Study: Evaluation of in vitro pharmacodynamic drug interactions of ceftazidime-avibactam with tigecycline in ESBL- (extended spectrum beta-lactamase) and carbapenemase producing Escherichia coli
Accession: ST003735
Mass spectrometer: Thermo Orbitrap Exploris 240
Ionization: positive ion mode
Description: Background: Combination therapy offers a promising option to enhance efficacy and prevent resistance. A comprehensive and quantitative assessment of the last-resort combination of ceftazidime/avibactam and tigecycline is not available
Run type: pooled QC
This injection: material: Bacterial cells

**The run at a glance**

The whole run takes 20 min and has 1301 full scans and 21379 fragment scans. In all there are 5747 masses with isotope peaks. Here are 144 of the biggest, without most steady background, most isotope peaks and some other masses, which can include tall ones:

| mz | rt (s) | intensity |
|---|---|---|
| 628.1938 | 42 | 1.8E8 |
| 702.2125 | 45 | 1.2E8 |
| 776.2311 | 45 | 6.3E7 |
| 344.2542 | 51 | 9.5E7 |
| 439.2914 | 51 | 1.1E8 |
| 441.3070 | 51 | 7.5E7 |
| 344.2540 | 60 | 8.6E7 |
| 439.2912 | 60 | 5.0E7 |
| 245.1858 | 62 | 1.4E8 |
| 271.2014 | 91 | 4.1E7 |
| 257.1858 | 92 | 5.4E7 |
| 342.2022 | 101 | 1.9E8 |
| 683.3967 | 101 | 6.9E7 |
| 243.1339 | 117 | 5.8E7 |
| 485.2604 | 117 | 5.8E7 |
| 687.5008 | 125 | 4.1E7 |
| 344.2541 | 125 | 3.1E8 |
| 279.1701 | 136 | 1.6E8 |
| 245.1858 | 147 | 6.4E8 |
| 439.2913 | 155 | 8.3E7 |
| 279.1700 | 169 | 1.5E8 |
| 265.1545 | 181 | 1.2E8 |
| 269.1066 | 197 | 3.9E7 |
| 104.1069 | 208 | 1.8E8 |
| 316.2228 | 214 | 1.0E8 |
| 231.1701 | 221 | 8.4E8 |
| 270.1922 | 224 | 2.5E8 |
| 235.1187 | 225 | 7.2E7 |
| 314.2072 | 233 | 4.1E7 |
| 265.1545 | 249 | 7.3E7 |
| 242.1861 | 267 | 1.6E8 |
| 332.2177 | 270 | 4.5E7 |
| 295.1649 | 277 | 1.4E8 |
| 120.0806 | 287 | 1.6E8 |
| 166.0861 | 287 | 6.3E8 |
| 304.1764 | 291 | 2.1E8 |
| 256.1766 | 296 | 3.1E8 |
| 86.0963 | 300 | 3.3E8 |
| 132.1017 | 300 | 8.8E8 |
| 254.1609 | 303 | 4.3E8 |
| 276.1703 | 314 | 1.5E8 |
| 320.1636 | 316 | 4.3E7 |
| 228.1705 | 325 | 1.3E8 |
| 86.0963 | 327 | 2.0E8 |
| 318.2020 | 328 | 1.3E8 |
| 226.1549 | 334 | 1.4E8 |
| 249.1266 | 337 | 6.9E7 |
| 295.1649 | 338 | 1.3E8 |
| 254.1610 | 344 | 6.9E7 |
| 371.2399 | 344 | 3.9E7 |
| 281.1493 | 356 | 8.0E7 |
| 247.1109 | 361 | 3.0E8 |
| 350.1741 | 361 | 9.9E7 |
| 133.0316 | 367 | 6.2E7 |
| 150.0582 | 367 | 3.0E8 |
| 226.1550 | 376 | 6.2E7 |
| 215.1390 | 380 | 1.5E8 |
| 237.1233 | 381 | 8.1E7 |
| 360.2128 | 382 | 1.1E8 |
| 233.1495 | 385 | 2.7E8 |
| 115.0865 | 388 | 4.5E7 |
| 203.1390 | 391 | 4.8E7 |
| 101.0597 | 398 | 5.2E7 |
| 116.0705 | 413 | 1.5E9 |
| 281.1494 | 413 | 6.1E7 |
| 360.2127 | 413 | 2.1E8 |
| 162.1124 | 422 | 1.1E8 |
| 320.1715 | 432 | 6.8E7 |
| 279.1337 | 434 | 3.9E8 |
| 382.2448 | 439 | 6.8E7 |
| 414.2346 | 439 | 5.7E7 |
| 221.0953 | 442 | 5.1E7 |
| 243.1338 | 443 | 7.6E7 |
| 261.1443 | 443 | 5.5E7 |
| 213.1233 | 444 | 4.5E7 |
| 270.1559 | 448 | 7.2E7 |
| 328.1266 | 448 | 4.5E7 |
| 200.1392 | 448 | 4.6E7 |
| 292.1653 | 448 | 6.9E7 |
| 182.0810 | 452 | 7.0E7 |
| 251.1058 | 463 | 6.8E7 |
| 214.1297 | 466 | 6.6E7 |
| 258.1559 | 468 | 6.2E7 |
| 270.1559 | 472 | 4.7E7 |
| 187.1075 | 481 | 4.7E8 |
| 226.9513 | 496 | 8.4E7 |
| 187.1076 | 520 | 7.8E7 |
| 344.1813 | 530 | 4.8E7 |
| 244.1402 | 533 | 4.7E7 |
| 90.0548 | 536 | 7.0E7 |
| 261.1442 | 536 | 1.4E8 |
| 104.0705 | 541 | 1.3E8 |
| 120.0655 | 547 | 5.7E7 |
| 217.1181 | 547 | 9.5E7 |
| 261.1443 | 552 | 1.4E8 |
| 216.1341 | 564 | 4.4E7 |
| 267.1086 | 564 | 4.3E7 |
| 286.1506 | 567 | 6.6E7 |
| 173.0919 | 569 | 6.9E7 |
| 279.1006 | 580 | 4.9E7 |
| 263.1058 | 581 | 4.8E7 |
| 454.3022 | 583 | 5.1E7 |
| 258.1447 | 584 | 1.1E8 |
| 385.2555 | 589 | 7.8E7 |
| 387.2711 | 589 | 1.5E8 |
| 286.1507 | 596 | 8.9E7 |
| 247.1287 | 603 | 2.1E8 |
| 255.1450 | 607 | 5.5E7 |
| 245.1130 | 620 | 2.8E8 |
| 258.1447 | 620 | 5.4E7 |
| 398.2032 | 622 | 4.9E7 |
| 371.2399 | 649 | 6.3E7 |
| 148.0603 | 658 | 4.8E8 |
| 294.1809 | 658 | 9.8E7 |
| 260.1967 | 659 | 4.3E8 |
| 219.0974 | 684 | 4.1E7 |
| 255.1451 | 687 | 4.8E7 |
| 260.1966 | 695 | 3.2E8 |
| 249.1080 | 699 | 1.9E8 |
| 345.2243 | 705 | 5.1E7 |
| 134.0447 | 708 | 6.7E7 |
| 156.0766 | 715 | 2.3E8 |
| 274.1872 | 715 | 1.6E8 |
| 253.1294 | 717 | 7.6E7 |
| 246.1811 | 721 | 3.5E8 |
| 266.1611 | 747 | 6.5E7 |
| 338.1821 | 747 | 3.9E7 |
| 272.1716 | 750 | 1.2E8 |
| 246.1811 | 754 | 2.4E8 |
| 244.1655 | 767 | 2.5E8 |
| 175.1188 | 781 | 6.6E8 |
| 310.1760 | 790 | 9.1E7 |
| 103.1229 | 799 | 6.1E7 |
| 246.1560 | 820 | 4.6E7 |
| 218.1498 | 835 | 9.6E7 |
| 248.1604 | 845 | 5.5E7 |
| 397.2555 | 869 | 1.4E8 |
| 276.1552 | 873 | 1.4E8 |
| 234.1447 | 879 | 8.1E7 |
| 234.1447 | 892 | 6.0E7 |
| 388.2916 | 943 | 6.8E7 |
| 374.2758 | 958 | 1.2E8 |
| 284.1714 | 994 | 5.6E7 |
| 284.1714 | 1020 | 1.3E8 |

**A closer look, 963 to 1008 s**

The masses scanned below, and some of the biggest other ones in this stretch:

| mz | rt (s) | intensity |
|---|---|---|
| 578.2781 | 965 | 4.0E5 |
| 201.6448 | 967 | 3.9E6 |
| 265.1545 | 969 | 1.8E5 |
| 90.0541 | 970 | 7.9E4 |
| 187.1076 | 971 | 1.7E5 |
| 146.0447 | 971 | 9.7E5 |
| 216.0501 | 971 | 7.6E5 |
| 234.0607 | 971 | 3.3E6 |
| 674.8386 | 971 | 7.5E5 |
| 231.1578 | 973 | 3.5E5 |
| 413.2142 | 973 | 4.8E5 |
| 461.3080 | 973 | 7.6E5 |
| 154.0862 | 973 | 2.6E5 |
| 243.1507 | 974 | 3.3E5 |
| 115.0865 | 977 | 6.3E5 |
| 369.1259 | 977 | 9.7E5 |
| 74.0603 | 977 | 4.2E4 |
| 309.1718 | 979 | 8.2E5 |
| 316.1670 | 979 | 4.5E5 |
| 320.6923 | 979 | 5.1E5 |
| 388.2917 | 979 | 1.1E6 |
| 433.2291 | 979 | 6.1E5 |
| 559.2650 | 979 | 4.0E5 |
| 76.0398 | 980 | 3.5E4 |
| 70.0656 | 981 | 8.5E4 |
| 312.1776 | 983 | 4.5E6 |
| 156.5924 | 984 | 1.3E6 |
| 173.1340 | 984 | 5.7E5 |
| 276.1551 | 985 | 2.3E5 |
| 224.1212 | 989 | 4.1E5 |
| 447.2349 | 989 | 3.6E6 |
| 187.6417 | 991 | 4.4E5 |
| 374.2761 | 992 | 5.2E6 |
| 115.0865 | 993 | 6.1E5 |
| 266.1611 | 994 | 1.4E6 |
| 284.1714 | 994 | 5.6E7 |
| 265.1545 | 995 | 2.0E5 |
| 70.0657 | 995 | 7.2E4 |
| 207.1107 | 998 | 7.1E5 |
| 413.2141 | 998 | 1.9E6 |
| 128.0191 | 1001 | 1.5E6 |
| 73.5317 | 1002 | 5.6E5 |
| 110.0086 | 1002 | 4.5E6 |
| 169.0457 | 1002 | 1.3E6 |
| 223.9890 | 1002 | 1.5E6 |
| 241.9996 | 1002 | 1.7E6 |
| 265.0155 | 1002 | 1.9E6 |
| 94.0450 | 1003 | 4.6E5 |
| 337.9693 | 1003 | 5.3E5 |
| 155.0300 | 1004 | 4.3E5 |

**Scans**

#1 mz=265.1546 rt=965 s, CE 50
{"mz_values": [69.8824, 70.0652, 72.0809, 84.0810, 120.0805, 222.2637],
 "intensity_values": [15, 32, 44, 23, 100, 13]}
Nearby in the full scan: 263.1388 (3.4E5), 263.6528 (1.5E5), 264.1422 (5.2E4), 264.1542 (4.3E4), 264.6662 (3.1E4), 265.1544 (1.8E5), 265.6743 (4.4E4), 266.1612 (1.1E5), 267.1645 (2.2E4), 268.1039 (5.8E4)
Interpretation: [M+H]+ of C14H20N2O3; probably Phenylalanylvaline, CC(C)C(NC(=O)C(N)Cc1ccccc1)C(=O)O or a near isomer. Estimated probability 0.76.
Structure candidates for C14H20N2O3 [M+H]+, most likely first:
- Phenylalanylvaline, CC(C)C(NC(=O)C(N)Cc1ccccc1)C(=O)O: 0.40
- other: 0.60
Peak formulas, by exact mass:
- 120.0805 = C8H10N+
- 84.0810 = C5H10N+
- 72.0809 = C4H10N+
- 70.0652 = C4H8N+

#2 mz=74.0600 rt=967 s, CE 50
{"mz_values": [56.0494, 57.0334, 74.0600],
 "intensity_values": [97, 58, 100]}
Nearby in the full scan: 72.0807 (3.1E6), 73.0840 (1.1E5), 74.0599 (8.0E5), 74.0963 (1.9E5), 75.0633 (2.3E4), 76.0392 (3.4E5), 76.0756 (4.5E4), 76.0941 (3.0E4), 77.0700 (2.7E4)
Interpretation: The ion is C3H8NO+. Estimated probability 1.00.
Structure candidates for C3H7NO [M+H]+, most likely first:
- 2-aminoprop-2-en-1-ol, C=C(N)CO: 0.08
- Propanamide, CCC(N)=O: 0.07
- N-Methylacetamide, CNC(C)=O: 0.07
- Aminoacetone, CC(=O)CN: 0.04
- 3-aminoprop-2-en-1-ol, NC=CCO: 0.03
- other: 0.71
Peak formulas, by exact mass:
- 74.0600 = C3H8NO+ precursor
- 57.0334 = C3H5O+ (loss of NH3)
- 56.0494 = C3H6N+ (loss of H2O)

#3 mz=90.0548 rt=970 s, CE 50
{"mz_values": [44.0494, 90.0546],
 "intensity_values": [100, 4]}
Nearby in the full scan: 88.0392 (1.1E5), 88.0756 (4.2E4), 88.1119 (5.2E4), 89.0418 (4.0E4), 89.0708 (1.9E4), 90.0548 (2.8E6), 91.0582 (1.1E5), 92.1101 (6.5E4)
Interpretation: Tentatively Alanine, CC(N)C(=O)O (C3H7NO2, [M+H]+). Estimated probability 0.51. Class: Carboxylic acids and derivatives.
Structure candidates for C3H7NO2 [M+H]+, most likely first:
- Alanine, CC(N)C(=O)O: 0.51
- Sarcosine, CNCC(=O)O: 0.13
- other: 0.36
Peak formulas, by exact mass:
- 90.0546 = C3H8NO2+ precursor
- 44.0494 = C2H6N+ (loss of CH2O2)

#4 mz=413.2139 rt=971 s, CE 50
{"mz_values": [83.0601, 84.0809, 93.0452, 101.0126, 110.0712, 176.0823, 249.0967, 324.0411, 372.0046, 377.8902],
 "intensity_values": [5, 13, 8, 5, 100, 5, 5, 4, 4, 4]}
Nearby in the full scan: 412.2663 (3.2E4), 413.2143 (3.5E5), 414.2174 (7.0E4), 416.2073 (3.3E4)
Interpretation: [M+H]+ of C17H28N6O6; a weak lead is NCCCCC(NC(=O)C(N)Cc1cnc[nH]1)C(=O)NC(CCC(=O)O)C(=O)O or something close to it. Estimated probability 0.57.
Peak formulas, by exact mass:
- 176.0823 = C9H10N3O+
- 110.0712 = C5H8N3+
- 93.0452 = C5H5N2+
- 84.0809 = C5H10N+
- 83.0601 = C4H7N2+

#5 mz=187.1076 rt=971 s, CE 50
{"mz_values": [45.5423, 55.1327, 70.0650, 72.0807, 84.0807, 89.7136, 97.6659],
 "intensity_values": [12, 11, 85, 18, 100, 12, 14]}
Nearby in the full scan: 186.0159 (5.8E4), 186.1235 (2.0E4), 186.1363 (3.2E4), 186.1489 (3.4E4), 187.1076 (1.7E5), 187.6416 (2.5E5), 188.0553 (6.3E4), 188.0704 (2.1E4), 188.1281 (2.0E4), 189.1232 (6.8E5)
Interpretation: The ion is C8H15N2O3+. Estimated probability 1.00.
Peak formulas, by exact mass:
- 84.0807 = C5H10N+
- 72.0807 = C4H10N+
- 70.0650 = C4H8N+

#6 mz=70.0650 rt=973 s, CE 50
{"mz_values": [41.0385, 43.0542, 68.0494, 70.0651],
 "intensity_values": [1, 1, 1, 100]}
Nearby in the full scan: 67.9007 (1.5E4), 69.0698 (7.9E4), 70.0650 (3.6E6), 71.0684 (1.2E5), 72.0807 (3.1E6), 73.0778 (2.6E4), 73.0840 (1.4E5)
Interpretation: The ion is C4H8N+. Estimated probability 0.99.
Peak formulas, by exact mass:
- 70.0651 = C4H8N+ precursor
- 43.0542 = C3H7+ (loss of HCN)
- 41.0385 = C3H5+ (loss of CH3N)

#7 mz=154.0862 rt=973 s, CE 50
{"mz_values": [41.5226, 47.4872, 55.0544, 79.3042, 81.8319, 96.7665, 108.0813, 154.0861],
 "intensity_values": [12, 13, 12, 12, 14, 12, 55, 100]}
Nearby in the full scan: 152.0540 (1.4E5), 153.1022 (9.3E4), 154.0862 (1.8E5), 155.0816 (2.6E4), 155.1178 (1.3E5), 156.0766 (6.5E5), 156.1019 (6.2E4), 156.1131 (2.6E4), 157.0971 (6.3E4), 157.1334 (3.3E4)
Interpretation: Likely formula C8H11NO2 ([M+H]+, ion C8H12NO2+). This scan alone may not settle the call. Estimated probability 0.73.
Peak formulas, by exact mass:
- 154.0861 = C8H12NO2+ precursor
- 108.0813 = C7H10N+ (loss of CH2O2)
- 55.0544 = C4H7+ (loss of C4H5NO2)

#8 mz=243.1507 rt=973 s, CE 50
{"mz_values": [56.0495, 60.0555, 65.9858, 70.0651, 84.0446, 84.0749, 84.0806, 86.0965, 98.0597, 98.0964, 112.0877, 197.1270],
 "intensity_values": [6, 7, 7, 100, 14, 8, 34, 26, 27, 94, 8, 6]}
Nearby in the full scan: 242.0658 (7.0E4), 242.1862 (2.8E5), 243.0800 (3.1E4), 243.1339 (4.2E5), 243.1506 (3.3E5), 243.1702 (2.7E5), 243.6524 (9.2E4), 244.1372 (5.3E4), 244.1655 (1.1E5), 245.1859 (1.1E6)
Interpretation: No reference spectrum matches. No formula scored well. By mass alone: 98.0964 C6H12N+, 98.0597 C5H8NO+, 86.0965 C5H12N+, 84.0806 C5H10N+, 84.0446 C4H6NO+, 70.0651 C4H8N+, 56.0495 C3H6N+. Possible markers: 86.0965 (leucine or isoleucine immonium), 84.0806 (lysine or pipecolate immonium), 70.0651 (proline immonium). The spectrum may be mixed.

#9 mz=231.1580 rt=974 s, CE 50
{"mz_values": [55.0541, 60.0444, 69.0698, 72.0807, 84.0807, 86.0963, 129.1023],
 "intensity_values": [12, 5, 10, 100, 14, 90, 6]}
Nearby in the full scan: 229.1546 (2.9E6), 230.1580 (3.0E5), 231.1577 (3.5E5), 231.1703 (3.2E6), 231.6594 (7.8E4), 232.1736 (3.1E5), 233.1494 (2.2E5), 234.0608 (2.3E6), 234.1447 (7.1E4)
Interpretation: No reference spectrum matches. No formula scored well. By mass alone: 86.0963 C5H12N+, 84.0807 C5H10N+, 72.0807 C4H10N+, 69.0698 C5H9+, 55.0541 C4H7+. Possible markers: 86.0963 (leucine or isoleucine immonium). The spectrum may be mixed.

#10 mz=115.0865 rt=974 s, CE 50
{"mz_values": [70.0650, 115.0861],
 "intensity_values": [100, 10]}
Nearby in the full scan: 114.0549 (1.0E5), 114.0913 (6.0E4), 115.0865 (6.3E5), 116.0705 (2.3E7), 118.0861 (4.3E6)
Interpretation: The ion is C5H11N2O+. Estimated probability 1.00.
Structure candidates, most likely first:
- 3-aminopiperidin-2-one, NC1CCCNC1=O as [M+H]+: 0.27
- Ornithine, NCCCC(N)C(=O)O as [M+H-H2O]+: 0.27
- prolinamide, NC(=O)C1CCCN1 as [M+H]+: 0.07
- other: 0.39
Peak formulas, by exact mass:
- 115.0861 = C5H11N2O+ precursor
- 70.0650 = C4H8N+ (loss of CH3NO)

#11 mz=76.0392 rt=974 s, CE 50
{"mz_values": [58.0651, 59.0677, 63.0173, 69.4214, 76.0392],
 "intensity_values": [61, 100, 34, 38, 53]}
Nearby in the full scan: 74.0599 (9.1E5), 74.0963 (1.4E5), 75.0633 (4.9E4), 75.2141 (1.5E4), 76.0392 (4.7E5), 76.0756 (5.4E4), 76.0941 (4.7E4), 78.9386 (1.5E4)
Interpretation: Best ion formula, uncertain: C2H6NO2+. Some main peaks are unassigned, so the spectrum may be mixed.

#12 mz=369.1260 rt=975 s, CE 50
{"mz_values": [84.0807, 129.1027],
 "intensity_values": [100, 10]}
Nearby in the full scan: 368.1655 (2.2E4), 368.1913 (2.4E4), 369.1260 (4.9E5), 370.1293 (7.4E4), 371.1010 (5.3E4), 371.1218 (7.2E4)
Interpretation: Likely formula C12H24N4O5S2 ([M+H]+, ion C12H25N4O5S2+). Estimated probability 0.82.
Structure candidates for C12H24N4O5S2 [M+H]+, most likely first:
- NCCCCC(N)C(=O)NC(CSSCC(N)C(=O)O)C(=O)O (in silico): 0.23
- other: 0.77
Peak formulas, by exact mass:
- 129.1027 = C6H13N2O+
- 84.0807 = C5H10N+

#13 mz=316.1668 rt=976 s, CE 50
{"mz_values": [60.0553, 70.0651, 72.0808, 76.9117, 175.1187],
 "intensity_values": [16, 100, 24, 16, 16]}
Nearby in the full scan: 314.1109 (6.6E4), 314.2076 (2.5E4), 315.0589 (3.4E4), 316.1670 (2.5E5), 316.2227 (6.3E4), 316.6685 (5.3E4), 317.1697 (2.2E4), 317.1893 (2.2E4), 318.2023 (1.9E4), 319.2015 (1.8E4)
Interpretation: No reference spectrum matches. No formula scored well. By mass alone: 72.0808 C4H10N+, 70.0651 C4H8N+. Possible markers: 70.0651 (proline immonium).

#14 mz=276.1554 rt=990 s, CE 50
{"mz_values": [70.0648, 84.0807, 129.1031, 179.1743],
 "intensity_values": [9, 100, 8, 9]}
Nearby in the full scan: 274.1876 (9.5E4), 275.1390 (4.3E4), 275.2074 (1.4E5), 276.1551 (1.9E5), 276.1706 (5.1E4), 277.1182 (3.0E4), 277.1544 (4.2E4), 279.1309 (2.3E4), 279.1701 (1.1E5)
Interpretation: [M+H]+ of C11H21N3O5; a weak lead is lysylglutamic acid, NCCCCC(N)C(=O)NC(CCC(=O)O)C(=O)O or something close to it. Estimated probability 0.52.
Peak formulas, by exact mass:
- 129.1031 = C6H13N2O+
- 84.0807 = C5H10N+
- 70.0648 = C4H8N+

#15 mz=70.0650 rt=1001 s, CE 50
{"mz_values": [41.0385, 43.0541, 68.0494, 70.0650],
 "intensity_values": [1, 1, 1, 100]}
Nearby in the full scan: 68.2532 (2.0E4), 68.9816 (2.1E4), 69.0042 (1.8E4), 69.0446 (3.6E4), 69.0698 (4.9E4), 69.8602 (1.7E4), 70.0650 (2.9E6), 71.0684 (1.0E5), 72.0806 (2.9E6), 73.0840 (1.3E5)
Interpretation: The ion is C4H8N+. Estimated probability 0.99.
Peak formulas, by exact mass:
- 70.0650 = C4H8N+ precursor
- 43.0541 = C3H7+ (loss of HCN)
- 41.0385 = C3H5+ (loss of CH3N)

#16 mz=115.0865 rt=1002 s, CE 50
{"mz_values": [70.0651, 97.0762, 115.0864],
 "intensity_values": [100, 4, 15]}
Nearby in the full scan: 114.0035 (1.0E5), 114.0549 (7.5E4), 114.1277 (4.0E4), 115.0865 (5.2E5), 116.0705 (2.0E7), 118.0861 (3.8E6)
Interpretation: The ion is C5H11N2O+. Estimated probability 1.00.
Structure candidates, most likely first:
- 3-aminopiperidin-2-one, NC1CCCNC1=O as [M+H]+: 0.27
- Ornithine, NCCCC(N)C(=O)O as [M+H-H2O]+: 0.27
- prolinamide, NC(=O)C1CCCN1 as [M+H]+: 0.07
- other: 0.39
Peak formulas, by exact mass:
- 115.0864 = C5H11N2O+ precursor
- 97.0762 = C5H9N2+ (loss of H2O)
- 70.0651 = C4H8N+ (loss of CH3NO)

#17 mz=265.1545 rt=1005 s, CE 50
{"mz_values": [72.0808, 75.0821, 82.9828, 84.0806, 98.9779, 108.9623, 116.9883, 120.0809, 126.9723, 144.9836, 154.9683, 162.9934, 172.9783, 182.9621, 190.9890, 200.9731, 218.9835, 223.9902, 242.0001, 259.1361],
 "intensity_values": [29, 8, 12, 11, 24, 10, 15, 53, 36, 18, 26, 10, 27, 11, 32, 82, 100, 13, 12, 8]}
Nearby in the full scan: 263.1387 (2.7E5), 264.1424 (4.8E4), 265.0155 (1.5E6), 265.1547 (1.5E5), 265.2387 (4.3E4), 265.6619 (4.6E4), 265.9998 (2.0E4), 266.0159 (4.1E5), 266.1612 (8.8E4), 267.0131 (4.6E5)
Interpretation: Likely formula C14H20N2O3 ([M+H]+, ion C14H21N2O3+). Some main peaks are unassigned, so the spectrum may be mixed. The spectrum may be mixed.

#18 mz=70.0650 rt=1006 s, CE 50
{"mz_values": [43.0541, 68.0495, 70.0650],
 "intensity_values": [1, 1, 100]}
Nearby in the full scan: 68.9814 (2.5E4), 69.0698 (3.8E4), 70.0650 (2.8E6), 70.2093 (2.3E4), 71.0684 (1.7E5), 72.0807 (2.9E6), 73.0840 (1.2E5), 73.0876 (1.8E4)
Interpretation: The ion is C4H8N+. Estimated probability 0.99.
Peak formulas, by exact mass:
- 70.0650 = C4H8N+ precursor
- 43.0541 = C3H7+ (loss of HCN)

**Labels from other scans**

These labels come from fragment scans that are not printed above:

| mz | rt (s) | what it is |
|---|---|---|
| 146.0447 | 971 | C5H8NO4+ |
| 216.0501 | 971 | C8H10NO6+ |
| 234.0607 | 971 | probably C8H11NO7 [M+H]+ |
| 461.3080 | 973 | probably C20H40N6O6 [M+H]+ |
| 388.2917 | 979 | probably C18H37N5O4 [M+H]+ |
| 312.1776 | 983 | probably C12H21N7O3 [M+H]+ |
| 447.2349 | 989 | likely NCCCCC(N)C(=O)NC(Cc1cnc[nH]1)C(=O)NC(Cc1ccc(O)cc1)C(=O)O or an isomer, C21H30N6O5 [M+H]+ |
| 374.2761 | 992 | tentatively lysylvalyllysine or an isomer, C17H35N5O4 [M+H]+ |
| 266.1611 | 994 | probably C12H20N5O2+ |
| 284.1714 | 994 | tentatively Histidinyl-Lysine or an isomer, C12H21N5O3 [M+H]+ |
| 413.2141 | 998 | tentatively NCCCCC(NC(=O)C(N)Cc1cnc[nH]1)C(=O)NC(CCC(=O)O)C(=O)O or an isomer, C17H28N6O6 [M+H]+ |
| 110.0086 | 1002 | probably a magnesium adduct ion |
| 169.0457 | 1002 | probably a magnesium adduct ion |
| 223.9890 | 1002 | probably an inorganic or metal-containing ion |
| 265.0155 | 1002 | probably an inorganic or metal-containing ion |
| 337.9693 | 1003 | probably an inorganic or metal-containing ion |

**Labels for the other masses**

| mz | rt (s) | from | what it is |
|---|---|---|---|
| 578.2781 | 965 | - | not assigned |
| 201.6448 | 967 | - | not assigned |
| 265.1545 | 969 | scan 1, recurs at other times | likely Phenylalanylvaline or an isomer, C14H20N2O3 [M+H]+ (perhaps background, or a peak's tail) |
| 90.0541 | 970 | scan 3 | tentatively Alanine, C3H7NO2 [M+H]+ |
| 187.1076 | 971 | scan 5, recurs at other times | C8H15N2O3+ (perhaps background, or a peak's tail) |
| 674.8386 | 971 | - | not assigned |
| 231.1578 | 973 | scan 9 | not assigned |
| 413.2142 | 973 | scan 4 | tentatively NCCCCC(NC(=O)C(N)Cc1cnc[nH]1)C(=O)NC(CCC(=O)O)C(=O)O or an isomer, C17H28N6O6 [M+H]+ |
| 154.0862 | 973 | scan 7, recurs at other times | probably C8H11NO2 [M+H]+ (perhaps background, or a peak's tail) |
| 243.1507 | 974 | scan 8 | not assigned |
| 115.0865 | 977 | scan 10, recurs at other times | C5H11N2O+ (perhaps background, or a peak's tail) |
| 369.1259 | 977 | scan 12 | probably C12H24N4O5S2 [M+H]+ |
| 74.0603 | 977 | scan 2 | C3H8NO+ |
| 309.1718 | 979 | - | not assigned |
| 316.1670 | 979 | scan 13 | not assigned |
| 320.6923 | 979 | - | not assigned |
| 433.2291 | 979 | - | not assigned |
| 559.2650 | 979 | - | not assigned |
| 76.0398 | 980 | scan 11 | tentatively C2H6NO2+ (the spectrum may be mixed) |
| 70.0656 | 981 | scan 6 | C4H8N+ |
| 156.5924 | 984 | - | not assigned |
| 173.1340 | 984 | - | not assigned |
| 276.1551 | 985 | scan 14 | tentatively lysylglutamic acid or an isomer, C11H21N3O5 [M+H]+ |
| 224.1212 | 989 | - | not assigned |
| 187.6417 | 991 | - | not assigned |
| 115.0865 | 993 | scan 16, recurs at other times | C5H11N2O+ (perhaps background, or a peak's tail) |
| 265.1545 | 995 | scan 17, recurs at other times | probably C14H20N2O3 [M+H]+ (the spectrum may be mixed) (perhaps background, or a peak's tail) |
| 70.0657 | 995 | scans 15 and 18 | C4H8N+ |
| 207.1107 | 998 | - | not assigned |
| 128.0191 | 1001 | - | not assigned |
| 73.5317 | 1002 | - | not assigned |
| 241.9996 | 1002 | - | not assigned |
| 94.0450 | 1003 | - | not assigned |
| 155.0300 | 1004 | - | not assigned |